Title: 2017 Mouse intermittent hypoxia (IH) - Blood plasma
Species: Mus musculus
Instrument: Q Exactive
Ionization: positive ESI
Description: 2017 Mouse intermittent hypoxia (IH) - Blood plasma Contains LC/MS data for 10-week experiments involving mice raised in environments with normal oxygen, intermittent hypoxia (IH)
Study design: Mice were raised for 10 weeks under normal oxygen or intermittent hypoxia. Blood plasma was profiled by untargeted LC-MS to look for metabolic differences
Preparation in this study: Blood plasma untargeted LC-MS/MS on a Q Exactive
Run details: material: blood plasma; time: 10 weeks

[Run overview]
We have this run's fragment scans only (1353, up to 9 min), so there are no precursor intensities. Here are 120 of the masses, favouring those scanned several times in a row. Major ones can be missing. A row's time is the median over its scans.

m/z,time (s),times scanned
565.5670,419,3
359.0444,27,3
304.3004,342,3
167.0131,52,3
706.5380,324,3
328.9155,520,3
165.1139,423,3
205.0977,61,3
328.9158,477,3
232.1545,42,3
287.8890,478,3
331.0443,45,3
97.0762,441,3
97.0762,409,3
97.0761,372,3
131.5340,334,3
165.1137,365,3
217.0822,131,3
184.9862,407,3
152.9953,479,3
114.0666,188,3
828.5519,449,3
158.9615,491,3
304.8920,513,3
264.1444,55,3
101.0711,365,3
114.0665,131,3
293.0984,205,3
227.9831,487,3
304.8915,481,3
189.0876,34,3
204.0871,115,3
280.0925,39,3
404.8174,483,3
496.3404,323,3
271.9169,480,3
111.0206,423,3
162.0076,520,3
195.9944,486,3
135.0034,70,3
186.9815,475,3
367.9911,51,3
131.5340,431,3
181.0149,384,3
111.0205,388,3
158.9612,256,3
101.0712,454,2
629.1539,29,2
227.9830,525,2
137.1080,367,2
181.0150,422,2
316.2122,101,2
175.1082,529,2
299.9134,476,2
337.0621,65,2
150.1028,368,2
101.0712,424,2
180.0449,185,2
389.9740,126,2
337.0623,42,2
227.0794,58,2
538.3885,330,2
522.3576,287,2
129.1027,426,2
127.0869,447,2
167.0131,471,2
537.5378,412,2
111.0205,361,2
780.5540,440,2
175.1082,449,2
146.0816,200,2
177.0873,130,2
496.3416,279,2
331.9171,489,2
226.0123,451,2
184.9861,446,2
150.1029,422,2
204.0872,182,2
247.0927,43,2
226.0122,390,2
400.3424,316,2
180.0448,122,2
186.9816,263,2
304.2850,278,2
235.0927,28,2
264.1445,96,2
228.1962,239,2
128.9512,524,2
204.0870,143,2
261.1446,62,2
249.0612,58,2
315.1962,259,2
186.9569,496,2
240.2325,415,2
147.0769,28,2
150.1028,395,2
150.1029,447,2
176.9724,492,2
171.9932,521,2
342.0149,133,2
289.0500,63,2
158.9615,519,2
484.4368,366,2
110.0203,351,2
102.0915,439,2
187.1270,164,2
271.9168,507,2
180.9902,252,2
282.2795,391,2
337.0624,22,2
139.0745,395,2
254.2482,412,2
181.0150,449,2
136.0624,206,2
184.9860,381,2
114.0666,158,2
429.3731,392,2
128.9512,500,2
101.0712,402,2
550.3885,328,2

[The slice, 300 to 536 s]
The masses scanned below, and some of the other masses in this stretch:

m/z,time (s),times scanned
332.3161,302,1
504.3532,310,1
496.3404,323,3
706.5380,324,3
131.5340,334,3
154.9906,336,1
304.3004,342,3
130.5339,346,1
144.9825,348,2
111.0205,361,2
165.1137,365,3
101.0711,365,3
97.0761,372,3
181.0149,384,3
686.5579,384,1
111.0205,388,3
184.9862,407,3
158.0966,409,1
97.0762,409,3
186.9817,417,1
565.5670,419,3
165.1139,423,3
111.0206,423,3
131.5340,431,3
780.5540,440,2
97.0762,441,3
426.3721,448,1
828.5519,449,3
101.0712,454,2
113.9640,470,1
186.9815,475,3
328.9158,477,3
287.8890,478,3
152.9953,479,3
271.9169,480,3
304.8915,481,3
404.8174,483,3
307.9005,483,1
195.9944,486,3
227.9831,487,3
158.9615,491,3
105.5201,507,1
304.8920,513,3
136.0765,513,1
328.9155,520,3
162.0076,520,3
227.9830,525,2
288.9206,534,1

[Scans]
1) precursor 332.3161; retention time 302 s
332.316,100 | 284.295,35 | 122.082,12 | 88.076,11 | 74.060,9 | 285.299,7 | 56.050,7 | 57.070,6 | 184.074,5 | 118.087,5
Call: Ion formula probably C19H42NO3+. Estimated probability 0.82.
Peak assignments:
  56.050: C3H6N+
  57.070: C4H9+
  74.060: C3H8NO+
  88.076: C4H10NO+
  118.087: C5H12NO2+
  122.082: C4H12NO3+
  284.295: C18H38NO+ loss of CH4O2
  332.316: precursor
Ranked candidates for C19H42NO3 [M]+:
  CCCCCCCCCCCCCCC[N+](O)(CCO)CCO (in silico): 0.14
  something else: 0.86

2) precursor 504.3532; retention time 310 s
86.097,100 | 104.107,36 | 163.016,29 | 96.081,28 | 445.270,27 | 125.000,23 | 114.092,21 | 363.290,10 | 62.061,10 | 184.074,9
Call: Ranked ion formulas (unconfirmed): C26H50NO8+, score 0.42. Small ions: 114.092 C6H12NO+, 104.107 C5H14NO+, 96.081 C6H10N+, 86.097 C5H12N+, 62.061 C2H8NO+. Often a marker: 104.107 (choline); isomers are possible.

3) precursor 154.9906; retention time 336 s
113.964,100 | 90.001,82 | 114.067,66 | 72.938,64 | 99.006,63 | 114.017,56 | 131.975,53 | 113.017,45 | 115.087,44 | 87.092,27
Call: No annotation.

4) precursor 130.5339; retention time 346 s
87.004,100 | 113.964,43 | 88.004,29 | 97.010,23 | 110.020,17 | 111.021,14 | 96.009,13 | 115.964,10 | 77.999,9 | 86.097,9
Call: Unknown.

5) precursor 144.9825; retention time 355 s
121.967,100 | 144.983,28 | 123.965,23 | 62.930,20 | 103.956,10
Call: Reads as inorganic or metal-containing ion. Estimated probability 0.80.

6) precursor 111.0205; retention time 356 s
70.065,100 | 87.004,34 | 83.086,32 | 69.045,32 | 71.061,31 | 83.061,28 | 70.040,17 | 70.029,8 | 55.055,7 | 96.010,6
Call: No confident match or formula.

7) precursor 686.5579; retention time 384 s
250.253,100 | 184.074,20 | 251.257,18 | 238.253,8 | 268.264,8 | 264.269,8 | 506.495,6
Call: Tentatively the lipid HexCer 33:1;O2 (C39H75NO8, [M+H]+). Estimated probability 0.55.
Peak assignments:
  238.253: C16H32N+
  250.253: C17H32N+
  264.269: C18H34N+
  268.264: C17H34NO+
  506.495: C33H64NO2+

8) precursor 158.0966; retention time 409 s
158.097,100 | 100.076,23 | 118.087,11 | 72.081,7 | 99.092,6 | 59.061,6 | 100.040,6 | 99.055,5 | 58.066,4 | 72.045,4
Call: Unknown.

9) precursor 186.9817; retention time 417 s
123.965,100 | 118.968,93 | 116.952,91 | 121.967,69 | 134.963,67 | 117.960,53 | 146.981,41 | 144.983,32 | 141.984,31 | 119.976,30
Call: Reads as inorganic or metal-containing ion. Estimated probability 0.80.

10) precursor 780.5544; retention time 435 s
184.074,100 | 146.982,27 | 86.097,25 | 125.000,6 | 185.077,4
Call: Tentatively the lipid PC 36:5 (C44H78NO8P, [M+H]+). Estimated probability 0.68.
Peak assignments:
  86.097: C5H12N+
  125.000: C2H6O4P+
  184.074: C5H15NO4P+

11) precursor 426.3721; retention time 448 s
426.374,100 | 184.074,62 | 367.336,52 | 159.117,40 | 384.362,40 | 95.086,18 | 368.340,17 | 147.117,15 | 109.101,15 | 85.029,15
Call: Precursor loses C2H2O to 384.362. Small ions: 159.117 C12H15+, 147.117 C11H15+, 109.101 C8H13+, 95.086 C7H11+, 85.029 C4H5O2+.

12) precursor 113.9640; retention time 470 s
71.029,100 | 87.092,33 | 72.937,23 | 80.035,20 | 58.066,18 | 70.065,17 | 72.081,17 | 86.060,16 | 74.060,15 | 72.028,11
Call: Unassigned.

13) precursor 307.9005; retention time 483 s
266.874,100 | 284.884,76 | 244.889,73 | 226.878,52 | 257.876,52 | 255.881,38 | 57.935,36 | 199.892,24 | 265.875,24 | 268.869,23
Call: Reads as inorganic or metal-containing ion. Estimated probability 0.80.

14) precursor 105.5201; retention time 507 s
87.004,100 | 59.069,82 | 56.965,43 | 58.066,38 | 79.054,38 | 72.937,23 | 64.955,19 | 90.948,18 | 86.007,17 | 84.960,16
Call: No confident match or formula.

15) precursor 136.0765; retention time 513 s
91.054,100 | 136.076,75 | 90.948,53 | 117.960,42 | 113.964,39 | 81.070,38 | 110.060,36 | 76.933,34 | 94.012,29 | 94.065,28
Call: Ion formula probably C8H10NO+.

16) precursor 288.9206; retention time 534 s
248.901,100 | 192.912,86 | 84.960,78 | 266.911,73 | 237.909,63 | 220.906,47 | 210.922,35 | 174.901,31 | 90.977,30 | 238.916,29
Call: Reads as inorganic or metal-containing ion. Estimated probability 0.80.

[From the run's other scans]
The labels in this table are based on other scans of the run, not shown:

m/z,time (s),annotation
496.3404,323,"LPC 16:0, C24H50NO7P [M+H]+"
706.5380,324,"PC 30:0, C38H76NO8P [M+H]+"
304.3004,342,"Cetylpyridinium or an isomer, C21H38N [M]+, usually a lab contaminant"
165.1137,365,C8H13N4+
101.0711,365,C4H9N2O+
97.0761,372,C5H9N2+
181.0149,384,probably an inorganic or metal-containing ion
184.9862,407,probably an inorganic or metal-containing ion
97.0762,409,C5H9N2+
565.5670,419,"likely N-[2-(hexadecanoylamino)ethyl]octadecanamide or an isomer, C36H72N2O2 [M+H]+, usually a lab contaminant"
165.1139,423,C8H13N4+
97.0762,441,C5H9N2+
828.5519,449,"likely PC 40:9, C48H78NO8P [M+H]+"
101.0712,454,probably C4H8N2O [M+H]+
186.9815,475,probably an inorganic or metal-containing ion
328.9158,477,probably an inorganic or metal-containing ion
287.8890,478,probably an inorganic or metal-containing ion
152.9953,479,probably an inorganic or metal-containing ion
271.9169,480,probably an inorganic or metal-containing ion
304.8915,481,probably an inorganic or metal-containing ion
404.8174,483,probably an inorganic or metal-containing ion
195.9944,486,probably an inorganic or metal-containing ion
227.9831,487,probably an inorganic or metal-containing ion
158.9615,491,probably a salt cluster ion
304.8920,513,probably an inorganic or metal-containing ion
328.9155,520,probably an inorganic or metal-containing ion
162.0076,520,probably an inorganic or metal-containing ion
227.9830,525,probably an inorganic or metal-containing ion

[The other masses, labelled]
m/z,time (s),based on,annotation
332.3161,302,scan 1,tentatively C19H42NO3+
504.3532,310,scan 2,unknown
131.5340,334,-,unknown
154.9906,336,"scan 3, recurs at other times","unknown (perhaps background, or a peak's tail)"
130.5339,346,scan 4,unknown
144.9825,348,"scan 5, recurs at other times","probably an inorganic or metal-containing ion (perhaps background, or a peak's tail)"
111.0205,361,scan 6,unknown
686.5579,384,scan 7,"tentatively HexCer 33:1;O2, C39H75NO8 [M+H]+"
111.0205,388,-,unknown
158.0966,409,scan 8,unknown
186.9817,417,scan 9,probably an inorganic or metal-containing ion
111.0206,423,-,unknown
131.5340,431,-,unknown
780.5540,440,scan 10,"tentatively PC 36:5, C44H78NO8P [M+H]+"
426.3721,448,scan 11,unknown
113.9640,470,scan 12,unknown
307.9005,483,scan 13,probably an inorganic or metal-containing ion
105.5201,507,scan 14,unknown
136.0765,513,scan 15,tentatively C8H10NO+
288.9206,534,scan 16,probably an inorganic or metal-containing ion